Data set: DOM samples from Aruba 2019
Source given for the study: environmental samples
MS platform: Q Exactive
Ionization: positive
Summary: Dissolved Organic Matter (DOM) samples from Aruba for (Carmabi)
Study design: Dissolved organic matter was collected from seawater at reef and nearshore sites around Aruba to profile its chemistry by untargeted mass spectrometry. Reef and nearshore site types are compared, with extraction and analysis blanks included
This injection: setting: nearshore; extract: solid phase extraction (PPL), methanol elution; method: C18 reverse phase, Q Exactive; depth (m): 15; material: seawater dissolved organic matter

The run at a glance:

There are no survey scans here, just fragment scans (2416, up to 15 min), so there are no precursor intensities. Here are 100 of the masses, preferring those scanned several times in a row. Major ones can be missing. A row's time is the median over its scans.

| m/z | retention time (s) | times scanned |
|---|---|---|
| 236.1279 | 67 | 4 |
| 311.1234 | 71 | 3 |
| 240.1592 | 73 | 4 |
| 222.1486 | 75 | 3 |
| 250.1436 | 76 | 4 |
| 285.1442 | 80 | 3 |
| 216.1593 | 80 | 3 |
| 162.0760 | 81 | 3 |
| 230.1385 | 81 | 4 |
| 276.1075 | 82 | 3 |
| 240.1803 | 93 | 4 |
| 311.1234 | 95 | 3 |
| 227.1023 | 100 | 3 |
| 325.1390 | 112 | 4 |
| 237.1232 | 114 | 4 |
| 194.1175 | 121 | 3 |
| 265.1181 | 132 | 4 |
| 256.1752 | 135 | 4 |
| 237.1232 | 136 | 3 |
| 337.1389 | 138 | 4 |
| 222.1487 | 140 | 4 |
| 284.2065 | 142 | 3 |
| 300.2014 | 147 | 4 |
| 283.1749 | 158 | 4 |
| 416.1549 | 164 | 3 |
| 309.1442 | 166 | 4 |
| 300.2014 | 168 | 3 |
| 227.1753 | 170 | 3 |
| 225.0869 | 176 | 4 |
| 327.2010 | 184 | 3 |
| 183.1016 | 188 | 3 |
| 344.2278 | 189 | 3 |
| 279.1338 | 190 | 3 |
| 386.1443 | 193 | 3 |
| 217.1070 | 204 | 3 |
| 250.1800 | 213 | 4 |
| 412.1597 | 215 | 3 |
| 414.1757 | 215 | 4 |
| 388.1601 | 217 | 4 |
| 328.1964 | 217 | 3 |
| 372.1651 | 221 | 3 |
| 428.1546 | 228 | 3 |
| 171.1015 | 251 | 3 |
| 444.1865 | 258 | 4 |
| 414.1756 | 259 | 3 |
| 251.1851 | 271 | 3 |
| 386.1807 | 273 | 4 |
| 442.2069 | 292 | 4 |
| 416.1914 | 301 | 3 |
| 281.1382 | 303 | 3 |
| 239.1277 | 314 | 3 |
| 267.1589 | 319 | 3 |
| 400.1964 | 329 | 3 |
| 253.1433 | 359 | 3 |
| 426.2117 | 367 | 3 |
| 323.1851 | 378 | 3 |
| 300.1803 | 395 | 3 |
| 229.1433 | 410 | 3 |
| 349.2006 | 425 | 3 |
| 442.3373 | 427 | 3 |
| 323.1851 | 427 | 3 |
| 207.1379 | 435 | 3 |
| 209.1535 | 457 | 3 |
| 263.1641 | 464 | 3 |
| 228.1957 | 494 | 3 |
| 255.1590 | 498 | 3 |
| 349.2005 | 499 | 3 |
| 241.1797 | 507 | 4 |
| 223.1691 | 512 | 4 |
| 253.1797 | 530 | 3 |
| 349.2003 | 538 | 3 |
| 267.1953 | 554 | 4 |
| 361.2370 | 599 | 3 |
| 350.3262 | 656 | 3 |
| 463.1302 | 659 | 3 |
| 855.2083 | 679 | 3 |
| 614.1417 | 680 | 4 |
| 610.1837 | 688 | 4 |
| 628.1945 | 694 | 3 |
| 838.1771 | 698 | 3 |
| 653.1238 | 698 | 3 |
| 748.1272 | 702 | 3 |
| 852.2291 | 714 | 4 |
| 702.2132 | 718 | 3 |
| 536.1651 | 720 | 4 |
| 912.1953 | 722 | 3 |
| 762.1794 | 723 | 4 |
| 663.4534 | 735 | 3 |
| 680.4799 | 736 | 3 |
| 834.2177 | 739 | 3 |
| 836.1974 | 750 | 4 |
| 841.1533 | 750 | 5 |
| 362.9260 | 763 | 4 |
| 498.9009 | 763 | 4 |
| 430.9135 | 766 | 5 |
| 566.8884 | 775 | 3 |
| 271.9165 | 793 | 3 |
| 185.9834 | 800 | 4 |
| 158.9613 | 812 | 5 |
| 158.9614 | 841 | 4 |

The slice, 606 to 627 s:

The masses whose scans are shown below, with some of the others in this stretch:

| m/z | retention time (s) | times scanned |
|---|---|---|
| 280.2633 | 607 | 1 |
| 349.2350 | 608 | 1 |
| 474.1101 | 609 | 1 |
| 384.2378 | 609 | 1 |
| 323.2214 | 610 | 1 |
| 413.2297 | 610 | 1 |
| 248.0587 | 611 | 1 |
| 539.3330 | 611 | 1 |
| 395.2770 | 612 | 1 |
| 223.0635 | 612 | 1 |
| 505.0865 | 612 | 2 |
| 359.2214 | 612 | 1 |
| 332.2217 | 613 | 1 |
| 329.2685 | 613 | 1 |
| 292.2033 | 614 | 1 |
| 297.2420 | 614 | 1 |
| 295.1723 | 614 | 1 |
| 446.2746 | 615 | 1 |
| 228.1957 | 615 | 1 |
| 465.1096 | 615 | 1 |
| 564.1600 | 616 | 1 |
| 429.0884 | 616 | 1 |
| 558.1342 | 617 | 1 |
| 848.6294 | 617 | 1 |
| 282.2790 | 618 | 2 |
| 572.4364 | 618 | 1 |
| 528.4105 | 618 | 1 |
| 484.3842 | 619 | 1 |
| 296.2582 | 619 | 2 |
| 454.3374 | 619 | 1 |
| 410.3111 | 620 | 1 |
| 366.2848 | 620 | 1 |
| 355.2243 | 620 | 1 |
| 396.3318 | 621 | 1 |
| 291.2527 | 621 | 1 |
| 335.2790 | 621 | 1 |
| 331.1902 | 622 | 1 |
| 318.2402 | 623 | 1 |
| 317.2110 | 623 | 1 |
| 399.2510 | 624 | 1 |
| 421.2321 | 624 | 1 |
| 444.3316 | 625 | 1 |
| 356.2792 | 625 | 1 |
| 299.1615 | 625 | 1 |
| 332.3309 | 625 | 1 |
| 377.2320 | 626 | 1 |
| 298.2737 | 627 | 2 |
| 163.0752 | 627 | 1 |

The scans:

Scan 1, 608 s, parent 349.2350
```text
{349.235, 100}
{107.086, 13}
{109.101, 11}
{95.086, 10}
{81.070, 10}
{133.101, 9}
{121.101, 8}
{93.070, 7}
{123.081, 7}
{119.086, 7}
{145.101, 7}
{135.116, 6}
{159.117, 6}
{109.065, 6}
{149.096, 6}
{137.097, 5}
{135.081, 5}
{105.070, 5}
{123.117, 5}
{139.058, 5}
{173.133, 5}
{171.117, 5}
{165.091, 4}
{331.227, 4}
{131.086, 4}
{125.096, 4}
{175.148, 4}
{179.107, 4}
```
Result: C19H34NaO4+; most likely C19H34O4 as [M+Na]+. No structure assigned. This ion alone may not settle the call. (p = 0.76).
Annotated peaks: m/z 349.235 C19H34NaO4+ precursor | m/z 179.107 C11H15O2+ | m/z 175.148 C13H19+ | m/z 173.133 C13H17+ | m/z 171.117 C13H15+ | m/z 165.091 C10H13O2+ | m/z 159.117 C12H15+ | m/z 149.096 C10H13O+ | m/z 145.101 C11H13+ | m/z 137.097 C9H13O+ | m/z 135.116 C10H15+ | m/z 135.081 C9H11O+ | m/z 133.101 C10H13+ | m/z 131.086 C10H11+ | m/z 125.096 C8H13O+ | m/z 123.117 C9H15+ | m/z 123.081 C8H11O+ | m/z 121.101 C9H13+ | m/z 119.086 C9H11+ | m/z 109.101 C8H13+ | m/z 109.065 C7H9O+ | m/z 107.086 C8H11+ | m/z 105.070 C8H9+ | m/z 95.086 C7H11+ | m/z 93.070 C7H9+ | m/z 81.070 C6H9+

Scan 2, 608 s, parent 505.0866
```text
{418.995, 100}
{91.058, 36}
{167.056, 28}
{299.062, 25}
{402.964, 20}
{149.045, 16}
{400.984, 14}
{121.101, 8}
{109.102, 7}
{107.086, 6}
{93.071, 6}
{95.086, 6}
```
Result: By mass alone: 149.045 C5H9O5+, 121.101 C9H13+, 109.102 C8H13+, 107.086 C8H11+, 95.086 C7H11+, 93.071 C7H9+.

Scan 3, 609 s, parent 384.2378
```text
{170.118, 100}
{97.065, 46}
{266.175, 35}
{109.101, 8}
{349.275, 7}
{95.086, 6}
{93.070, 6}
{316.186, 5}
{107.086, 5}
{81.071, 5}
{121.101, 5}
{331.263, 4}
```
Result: Tentative composition C20H34NO6+. (p = 0.83).
Annotated peaks: m/z 266.175 C15H24NO3+ | m/z 170.118 C9H16NO2+ | m/z 121.101 C9H13+ | m/z 109.101 C8H13+ | m/z 107.086 C8H11+ | m/z 97.065 C6H9O+ | m/z 95.086 C7H11+ | m/z 93.070 C7H9+ | m/z 81.071 C6H9+

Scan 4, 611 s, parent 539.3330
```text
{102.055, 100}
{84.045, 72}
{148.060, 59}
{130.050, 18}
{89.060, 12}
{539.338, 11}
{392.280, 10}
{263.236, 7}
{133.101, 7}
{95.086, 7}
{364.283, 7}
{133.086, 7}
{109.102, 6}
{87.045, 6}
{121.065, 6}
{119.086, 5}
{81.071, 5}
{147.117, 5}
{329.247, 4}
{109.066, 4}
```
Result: C28H47N2O8+; most likely C28H46N2O8 as [M+H]+. No structure assigned. (p = 0.79).
Annotated peaks: m/z 539.338 C28H47N2O8+ precursor | m/z 392.280 C23H38NO4+ | m/z 329.247 C22H33O2+ | m/z 263.236 C18H31O+ | m/z 148.060 C5H10NO4+ | m/z 147.117 C11H15+ | m/z 133.101 C10H13+ | m/z 130.050 C5H8NO3+ | m/z 121.065 C8H9O+ | m/z 119.086 C9H11+ | m/z 109.102 C8H13+ | m/z 109.066 C7H9O+ | m/z 102.055 C4H8NO2+ | m/z 95.086 C7H11+ | m/z 87.045 C4H7O2+ | m/z 84.045 C4H6NO+ | m/z 81.071 C6H9+

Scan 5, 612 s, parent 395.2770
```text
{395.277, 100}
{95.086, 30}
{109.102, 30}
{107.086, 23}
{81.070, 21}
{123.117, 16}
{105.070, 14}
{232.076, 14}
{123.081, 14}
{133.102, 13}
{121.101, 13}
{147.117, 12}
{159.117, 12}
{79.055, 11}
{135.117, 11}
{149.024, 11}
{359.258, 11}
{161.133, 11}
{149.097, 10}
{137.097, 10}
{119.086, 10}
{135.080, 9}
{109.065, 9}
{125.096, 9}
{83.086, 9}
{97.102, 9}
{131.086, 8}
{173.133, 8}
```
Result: Tentative composition C21H40NaO5+. This ion alone may not settle the call. (p = 0.57).
Annotated peaks: m/z 395.277 C21H40NaO5+ precursor | m/z 173.133 C13H17+ | m/z 161.133 C12H17+ | m/z 159.117 C12H15+ | m/z 149.097 C10H13O+ | m/z 147.117 C11H15+ | m/z 137.097 C9H13O+ | m/z 135.117 C10H15+ | m/z 135.080 C9H11O+ | m/z 133.102 C10H13+ | m/z 131.086 C10H11+ | m/z 125.096 C8H13O+ | m/z 123.117 C9H15+ | m/z 123.081 C8H11O+ | m/z 121.101 C9H13+ | m/z 119.086 C9H11+ | m/z 109.102 C8H13+ | m/z 109.065 C7H9O+ | m/z 107.086 C8H11+ | m/z 105.070 C8H9+ | m/z 97.102 C7H13+ | m/z 95.086 C7H11+ | m/z 83.086 C6H11+ | m/z 81.070 C6H9+ | m/z 79.055 C6H7+

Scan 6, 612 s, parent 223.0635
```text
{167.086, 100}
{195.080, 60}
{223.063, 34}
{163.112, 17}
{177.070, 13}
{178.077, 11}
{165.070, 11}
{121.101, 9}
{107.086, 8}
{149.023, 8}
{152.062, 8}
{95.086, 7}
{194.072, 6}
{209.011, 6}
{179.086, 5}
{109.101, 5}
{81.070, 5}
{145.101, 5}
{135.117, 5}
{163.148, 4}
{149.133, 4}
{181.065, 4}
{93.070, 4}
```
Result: By mass alone: 107.086 C8H11+, 95.086 C7H11+.

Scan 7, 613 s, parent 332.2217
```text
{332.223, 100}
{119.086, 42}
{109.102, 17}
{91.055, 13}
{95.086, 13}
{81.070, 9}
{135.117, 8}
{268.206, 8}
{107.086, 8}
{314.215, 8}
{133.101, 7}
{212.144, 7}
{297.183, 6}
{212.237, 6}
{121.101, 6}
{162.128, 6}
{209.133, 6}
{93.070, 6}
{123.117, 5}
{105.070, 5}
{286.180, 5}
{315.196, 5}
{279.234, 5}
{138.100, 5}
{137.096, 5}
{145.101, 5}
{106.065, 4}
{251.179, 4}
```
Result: Composition C20H30NO3+; not identified further. (p = 0.99).
Annotated peaks: m/z 332.223 C20H30NO3+ precursor | m/z 315.196 C20H27O3+ | m/z 286.180 C18H24NO2+ | m/z 268.206 C19H26N+ | m/z 251.179 C19H23+ | m/z 212.144 C15H18N+ | m/z 162.128 C11H16N+ | m/z 145.101 C11H13+ | m/z 137.096 C9H13O+ | m/z 135.117 C10H15+ | m/z 133.101 C10H13+ | m/z 123.117 C9H15+ | m/z 121.101 C9H13+ | m/z 119.086 C9H11+ | m/z 109.102 C8H13+ | m/z 107.086 C8H11+ | m/z 106.065 C7H8N+ | m/z 105.070 C8H9+ | m/z 95.086 C7H11+ | m/z 93.070 C7H9+ | m/z 91.055 C7H7+ | m/z 81.070 C6H9+

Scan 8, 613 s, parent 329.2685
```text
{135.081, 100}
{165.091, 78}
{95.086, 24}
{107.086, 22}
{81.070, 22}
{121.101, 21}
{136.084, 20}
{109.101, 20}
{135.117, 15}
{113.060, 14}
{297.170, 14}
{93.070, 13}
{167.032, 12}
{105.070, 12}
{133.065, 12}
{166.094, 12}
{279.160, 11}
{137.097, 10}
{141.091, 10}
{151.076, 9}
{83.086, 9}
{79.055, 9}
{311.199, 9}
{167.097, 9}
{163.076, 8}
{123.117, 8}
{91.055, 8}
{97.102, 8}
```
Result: Tentative composition C19H37O4+. (p = 0.89).
Annotated peaks: m/z 165.091 C10H13O2+ | m/z 151.076 C9H11O2+ | m/z 141.091 C8H13O2+ | m/z 137.097 C9H13O+ | m/z 135.117 C10H15+ | m/z 135.081 C9H11O+ | m/z 133.065 C9H9O+ | m/z 123.117 C9H15+ | m/z 121.101 C9H13+ | m/z 113.060 C6H9O2+ | m/z 109.101 C8H13+ | m/z 107.086 C8H11+ | m/z 105.070 C8H9+ | m/z 97.102 C7H13+ | m/z 95.086 C7H11+ | m/z 93.070 C7H9+ | m/z 91.055 C7H7+ | m/z 83.086 C6H11+ | m/z 81.070 C6H9+ | m/z 79.055 C6H7+

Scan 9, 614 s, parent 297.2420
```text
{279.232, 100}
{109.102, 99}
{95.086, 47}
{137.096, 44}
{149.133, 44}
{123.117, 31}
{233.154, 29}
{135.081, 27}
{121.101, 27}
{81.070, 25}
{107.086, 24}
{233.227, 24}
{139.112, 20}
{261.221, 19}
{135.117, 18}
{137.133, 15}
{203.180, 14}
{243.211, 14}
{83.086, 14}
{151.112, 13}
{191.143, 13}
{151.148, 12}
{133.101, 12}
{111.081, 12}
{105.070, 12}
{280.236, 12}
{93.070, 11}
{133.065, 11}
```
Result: Composition C18H33O3+; not identified further. (p = 1.00).
Annotated peaks: m/z 279.232 C18H31O2+ | m/z 261.221 C18H29O+ | m/z 243.211 C18H27+ | m/z 233.227 C17H29+ | m/z 203.180 C15H23+ | m/z 151.148 C11H19+ | m/z 151.112 C10H15O+ | m/z 149.133 C11H17+ | m/z 139.112 C9H15O+ | m/z 137.133 C10H17+ | m/z 137.096 C9H13O+ | m/z 135.117 C10H15+ | m/z 135.081 C9H11O+ | m/z 133.101 C10H13+ | m/z 133.065 C9H9O+ | m/z 123.117 C9H15+ | m/z 121.101 C9H13+ | m/z 111.081 C7H11O+ | m/z 109.102 C8H13+ | m/z 107.086 C8H11+ | m/z 105.070 C8H9+ | m/z 95.086 C7H11+ | m/z 93.070 C7H9+ | m/z 83.086 C6H11+ | m/z 81.070 C6H9+

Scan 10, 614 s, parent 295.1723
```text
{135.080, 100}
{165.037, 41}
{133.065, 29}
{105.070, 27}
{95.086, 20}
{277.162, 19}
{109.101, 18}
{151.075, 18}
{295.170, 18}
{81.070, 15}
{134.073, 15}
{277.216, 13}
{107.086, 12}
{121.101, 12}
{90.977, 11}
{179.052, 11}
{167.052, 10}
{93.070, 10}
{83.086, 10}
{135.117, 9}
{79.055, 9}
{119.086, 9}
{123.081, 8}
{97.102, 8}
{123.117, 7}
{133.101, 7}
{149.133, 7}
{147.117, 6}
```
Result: Composition C17H27O2S+; not identified further. (p = 0.91).
Annotated peaks: m/z 295.170 C17H27O2S+ precursor | m/z 277.162 C17H25OS+ | m/z 179.052 C10H11OS+ | m/z 167.052 C9H11OS+ | m/z 165.037 C9H9OS+ | m/z 151.075 C9H11O2+ | m/z 149.133 C11H17+ | m/z 147.117 C11H15+ | m/z 135.117 C10H15+ | m/z 135.080 C9H11O+ | m/z 134.073 C9H10O+• | m/z 133.101 C10H13+ | m/z 133.065 C9H9O+ | m/z 123.117 C9H15+ | m/z 123.081 C8H11O+ | m/z 121.101 C9H13+ | m/z 119.086 C9H11+ | m/z 109.101 C8H13+ | m/z 107.086 C8H11+ | m/z 105.070 C8H9+ | m/z 97.102 C7H13+ | m/z 95.086 C7H11+ | m/z 93.070 C7H9+ | m/z 83.086 C6H11+ | m/z 81.070 C6H9+ | m/z 79.055 C6H7+

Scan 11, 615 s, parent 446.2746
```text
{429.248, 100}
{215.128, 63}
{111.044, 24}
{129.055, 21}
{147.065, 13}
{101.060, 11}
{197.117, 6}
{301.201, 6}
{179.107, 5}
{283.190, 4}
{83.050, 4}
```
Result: Composition C22H40NO8+; not identified further. (p = 1.00).
Annotated peaks: m/z 429.248 C22H37O8+ | m/z 301.201 C16H29O5+ | m/z 283.190 C16H27O4+ | m/z 215.128 C11H19O4+ | m/z 197.117 C11H17O3+ | m/z 179.107 C11H15O2+ | m/z 147.065 C6H11O4+ | m/z 129.055 C6H9O3+ | m/z 111.044 C6H7O2+ | m/z 101.060 C5H9O2+ | m/z 83.050 C5H7O+

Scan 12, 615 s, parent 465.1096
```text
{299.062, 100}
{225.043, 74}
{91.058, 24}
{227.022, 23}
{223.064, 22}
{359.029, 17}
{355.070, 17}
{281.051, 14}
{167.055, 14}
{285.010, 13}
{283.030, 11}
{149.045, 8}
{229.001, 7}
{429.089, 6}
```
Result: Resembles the [M+H-2H2O]+ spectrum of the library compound (CC1CN(c2ccc(OC(F)(F)F)cc2)CC(C)N1S(=O)(=O)c1cccc2c1CC(C(=O)O)C2, m/z 463.1298); the precursor differs by +O -CH2. Ion formula C22H20F3N2O4S+. Treat the relationship as a lead only.
Annotated peaks: m/z 359.029 C17H6F3N2O4+ | m/z 355.070 C19H10F3N2O2+ | m/z 283.030 C15H9NO3S+• | m/z 91.058 C4H11S+

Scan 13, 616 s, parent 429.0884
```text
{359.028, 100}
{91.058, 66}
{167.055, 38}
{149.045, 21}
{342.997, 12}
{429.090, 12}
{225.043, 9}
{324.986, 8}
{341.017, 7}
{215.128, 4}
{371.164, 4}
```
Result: Reads as siloxane background ion. (p = 0.95)

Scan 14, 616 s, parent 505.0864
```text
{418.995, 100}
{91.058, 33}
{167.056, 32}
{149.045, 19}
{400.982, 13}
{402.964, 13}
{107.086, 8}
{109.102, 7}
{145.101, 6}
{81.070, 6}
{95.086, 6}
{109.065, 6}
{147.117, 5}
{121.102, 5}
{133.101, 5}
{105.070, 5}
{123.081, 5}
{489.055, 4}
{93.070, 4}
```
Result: By mass alone: 149.045 C5H9O5+, 145.101 C11H13+, 133.101 C10H13+, 121.102 C9H13+, 109.102 C8H13+, 109.065 C7H9O+, 107.086 C8H11+, 81.070 C6H9+.

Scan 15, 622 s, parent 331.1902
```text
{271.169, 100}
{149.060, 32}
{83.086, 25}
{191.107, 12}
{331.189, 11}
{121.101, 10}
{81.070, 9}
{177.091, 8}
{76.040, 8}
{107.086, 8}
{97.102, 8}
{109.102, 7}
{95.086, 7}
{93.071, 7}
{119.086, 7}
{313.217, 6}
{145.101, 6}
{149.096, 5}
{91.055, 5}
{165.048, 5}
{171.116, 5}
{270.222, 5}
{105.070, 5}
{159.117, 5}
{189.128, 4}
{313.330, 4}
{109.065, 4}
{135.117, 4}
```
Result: Composition C20H27O4+; not identified further. (p = 1.00).
Annotated peaks: m/z 331.189 C20H27O4+ precursor | m/z 271.169 C18H23O2+ | m/z 191.107 C12H15O2+ | m/z 189.128 C13H17O+ | m/z 177.091 C11H13O2+ | m/z 171.116 C13H15+ | m/z 159.117 C12H15+ | m/z 149.096 C10H13O+ | m/z 149.060 C9H9O2+ | m/z 145.101 C11H13+ | m/z 135.117 C10H15+ | m/z 121.101 C9H13+ | m/z 119.086 C9H11+ | m/z 109.102 C8H13+ | m/z 109.065 C7H9O+ | m/z 107.086 C8H11+ | m/z 105.070 C8H9+ | m/z 97.102 C7H13+ | m/z 95.086 C7H11+ | m/z 93.071 C7H9+ | m/z 91.055 C7H7+ | m/z 83.086 C6H11+ | m/z 81.070 C6H9+

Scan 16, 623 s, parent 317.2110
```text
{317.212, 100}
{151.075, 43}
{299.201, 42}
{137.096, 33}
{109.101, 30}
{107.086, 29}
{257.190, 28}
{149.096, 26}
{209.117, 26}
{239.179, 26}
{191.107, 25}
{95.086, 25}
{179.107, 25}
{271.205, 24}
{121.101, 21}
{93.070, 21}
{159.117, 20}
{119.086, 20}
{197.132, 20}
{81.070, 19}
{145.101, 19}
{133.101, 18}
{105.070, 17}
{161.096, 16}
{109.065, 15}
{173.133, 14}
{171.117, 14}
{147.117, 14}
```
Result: Composition C20H29O3+; not identified further. (p = 1.00).
Annotated peaks: m/z 317.212 C20H29O3+ precursor | m/z 299.201 C20H27O2+ | m/z 271.205 C19H27O+ | m/z 257.190 C18H25O+ | m/z 239.179 C18H23+ | m/z 209.117 C12H17O3+ | m/z 197.132 C15H17+ | m/z 191.107 C12H15O2+ | m/z 179.107 C11H15O2+ | m/z 173.133 C13H17+ | m/z 171.117 C13H15+ | m/z 161.096 C11H13O+ | m/z 159.117 C12H15+ | m/z 151.075 C9H11O2+ | m/z 149.096 C10H13O+ | m/z 147.117 C11H15+ | m/z 145.101 C11H13+ | m/z 137.096 C9H13O+ | m/z 133.101 C10H13+ | m/z 121.101 C9H13+ | m/z 119.086 C9H11+ | m/z 109.101 C8H13+ | m/z 109.065 C7H9O+ | m/z 107.086 C8H11+ | m/z 105.070 C8H9+ | m/z 95.086 C7H11+ | m/z 93.070 C7H9+ | m/z 81.070 C6H9+

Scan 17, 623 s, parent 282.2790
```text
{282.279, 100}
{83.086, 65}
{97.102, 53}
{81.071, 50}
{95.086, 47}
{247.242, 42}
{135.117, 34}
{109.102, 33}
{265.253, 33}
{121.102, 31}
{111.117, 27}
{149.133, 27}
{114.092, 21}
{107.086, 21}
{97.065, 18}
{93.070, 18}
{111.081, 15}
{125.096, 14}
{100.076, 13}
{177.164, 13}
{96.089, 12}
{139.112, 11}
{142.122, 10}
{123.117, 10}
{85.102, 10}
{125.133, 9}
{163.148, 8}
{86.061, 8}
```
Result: Tentatively the lipid FA 18:1 amide (C18H35NO, [M+H]+). (p = 0.63).
Annotated peaks: m/z 282.279 C18H36NO+ precursor | m/z 265.253 C18H33O+ | m/z 247.242 C18H31+ | m/z 149.133 C11H17+ | m/z 142.122 C8H16NO+ | m/z 139.112 C9H15O+ | m/z 135.117 C10H15+ | m/z 125.133 C9H17+ | m/z 125.096 C8H13O+ | m/z 123.117 C9H15+ | m/z 121.102 C9H13+ | m/z 114.092 C6H12NO+ | m/z 111.117 C8H15+ | m/z 111.081 C7H11O+ | m/z 109.102 C8H13+ | m/z 107.086 C8H11+ | m/z 100.076 C5H10NO+ | m/z 97.102 C7H13+ | m/z 97.065 C6H9O+ | m/z 95.086 C7H11+ | m/z 93.070 C7H9+ | m/z 86.061 C4H8NO+ | m/z 85.102 C6H13+ | m/z 83.086 C6H11+ | m/z 81.071 C6H9+

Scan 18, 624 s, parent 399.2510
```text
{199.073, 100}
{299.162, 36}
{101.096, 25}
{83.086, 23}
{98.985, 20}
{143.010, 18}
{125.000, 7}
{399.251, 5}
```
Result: C18H39O7P, seen as [M+H]+. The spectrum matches Tri(butoxyethyl)phosphate, CCCCOCCOP(=O)(OCCOCCCC)OCCOCCCC (MSI level 2).
Annotated peaks: m/z 399.251 C18H40O7P+ precursor | m/z 299.162 C12H28O6P+ | m/z 199.073 C6H16O5P+ | m/z 143.010 C2H8O5P+ | m/z 125.000 C2H6O4P+ | m/z 101.096 C6H13O+ | m/z 98.985 H4O4P+ | m/z 83.086 C6H11+

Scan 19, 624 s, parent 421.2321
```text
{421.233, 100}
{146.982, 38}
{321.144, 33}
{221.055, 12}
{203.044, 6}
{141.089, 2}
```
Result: Elutes with scan 18, and together they fit one molecule, C18H39O7P, as [M+H]+ there and [M+Na]+ here. So this ion is probably C18H39NaO7P+.
Chance of each structure for C18H39O7P [M+Na]+: Tri(butoxyethyl)phosphate, CCCCOCCOP(=O)(OCCOCCCC)OCCOCCCC (17%) | other (83%)
Annotated peaks: m/z 421.233 C18H39NaO7P+ precursor | m/z 321.144 C12H27NaO6P+ | m/z 221.055 C6H15NaO5P+ | m/z 203.044 C6H13NaO4P+ | m/z 146.982 C2H5NaO4P+ | m/z 141.089 C6H14NaO2+

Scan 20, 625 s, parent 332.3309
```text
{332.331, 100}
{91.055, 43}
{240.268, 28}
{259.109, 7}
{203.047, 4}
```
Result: Benzyl-dimethyl-tetradecylammonium, CCCCCCCCCCCCCC[N+](C)(C)Cc1ccccc1 or a close isomer (C23H42N, [M]+). (p = 0.94).
Annotated peaks: m/z 332.331 C23H42N+ precursor | m/z 240.268 C16H34N+ | m/z 91.055 C7H7+

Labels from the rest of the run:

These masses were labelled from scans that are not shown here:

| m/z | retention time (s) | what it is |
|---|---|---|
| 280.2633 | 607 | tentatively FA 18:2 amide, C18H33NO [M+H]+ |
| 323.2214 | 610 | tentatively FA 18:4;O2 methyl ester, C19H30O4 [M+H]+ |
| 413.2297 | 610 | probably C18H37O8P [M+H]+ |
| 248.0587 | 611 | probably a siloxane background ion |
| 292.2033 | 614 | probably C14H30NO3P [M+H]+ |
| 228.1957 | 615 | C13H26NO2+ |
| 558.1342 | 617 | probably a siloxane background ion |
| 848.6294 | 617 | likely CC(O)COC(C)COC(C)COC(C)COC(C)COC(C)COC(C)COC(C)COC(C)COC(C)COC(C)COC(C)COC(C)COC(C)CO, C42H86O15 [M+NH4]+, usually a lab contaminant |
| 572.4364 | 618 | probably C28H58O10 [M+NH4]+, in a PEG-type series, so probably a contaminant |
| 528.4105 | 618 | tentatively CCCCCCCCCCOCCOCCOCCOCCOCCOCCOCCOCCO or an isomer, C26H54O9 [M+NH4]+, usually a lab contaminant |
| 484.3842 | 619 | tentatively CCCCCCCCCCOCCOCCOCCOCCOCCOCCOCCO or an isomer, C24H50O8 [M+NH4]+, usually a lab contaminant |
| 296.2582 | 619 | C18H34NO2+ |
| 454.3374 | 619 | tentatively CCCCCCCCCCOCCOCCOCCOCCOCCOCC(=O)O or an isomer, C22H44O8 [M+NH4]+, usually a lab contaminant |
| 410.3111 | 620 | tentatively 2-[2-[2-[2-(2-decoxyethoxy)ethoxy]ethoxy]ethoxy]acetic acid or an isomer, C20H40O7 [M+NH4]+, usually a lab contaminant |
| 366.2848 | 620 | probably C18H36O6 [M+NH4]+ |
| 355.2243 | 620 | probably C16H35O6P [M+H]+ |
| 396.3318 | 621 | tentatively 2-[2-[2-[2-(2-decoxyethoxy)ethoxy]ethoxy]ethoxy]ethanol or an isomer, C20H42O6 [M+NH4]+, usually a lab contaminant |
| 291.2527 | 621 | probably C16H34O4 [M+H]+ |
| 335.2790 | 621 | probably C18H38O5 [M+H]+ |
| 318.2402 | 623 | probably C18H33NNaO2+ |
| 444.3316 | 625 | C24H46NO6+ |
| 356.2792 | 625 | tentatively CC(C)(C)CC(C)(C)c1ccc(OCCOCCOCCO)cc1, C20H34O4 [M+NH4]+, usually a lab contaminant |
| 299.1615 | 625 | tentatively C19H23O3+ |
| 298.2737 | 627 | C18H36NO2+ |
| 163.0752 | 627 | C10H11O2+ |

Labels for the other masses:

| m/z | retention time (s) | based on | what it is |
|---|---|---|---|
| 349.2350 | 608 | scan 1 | probably C19H34O4 [M+Na]+ |
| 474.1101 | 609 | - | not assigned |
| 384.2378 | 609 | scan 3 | tentatively C20H34NO6+ |
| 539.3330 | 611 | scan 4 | probably C28H46N2O8 [M+H]+ |
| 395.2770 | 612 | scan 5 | tentatively C21H40NaO5+ |
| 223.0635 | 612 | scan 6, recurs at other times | not assigned (perhaps background, or a peak's tail) |
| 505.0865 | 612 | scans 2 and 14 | not assigned |
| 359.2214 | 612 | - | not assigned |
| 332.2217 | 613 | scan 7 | C20H30NO3+ |
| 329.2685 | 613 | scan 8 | tentatively C19H37O4+ |
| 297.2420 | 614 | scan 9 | C18H33O3+ |
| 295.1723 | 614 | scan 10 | C17H27O2S+ |
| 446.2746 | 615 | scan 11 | C22H40NO8+ |
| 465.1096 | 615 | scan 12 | C22H20F3N2O4S+ |
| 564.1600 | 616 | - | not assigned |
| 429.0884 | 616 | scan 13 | probably a siloxane background ion |
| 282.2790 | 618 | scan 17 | tentatively FA 18:1 amide, C18H35NO [M+H]+, usually a lab contaminant |
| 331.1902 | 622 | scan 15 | C20H27O4+ |
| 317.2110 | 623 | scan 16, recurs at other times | C20H29O3+ (perhaps background, or a peak's tail) |
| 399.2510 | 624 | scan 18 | putatively Tri(butoxyethyl)phosphate, C18H39O7P [M+H]+, usually a lab contaminant |
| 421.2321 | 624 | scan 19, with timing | probably [M+Na]+ of the molecule that gives 399.2510 (putatively Tri(butoxyethyl)phosphate), usually a lab contaminant |
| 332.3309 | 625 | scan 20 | Benzyl-dimethyl-tetradecylammonium or an isomer, C23H42N [M]+, usually a lab contaminant |
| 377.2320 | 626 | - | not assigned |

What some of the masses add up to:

- At 624 s, 2 masses probably come from one molecule, putatively Tri(butoxyethyl)phosphate (C18H39O7P), usually a lab contaminant: 399.2510 [M+H]+ and 421.2321 [M+Na]+.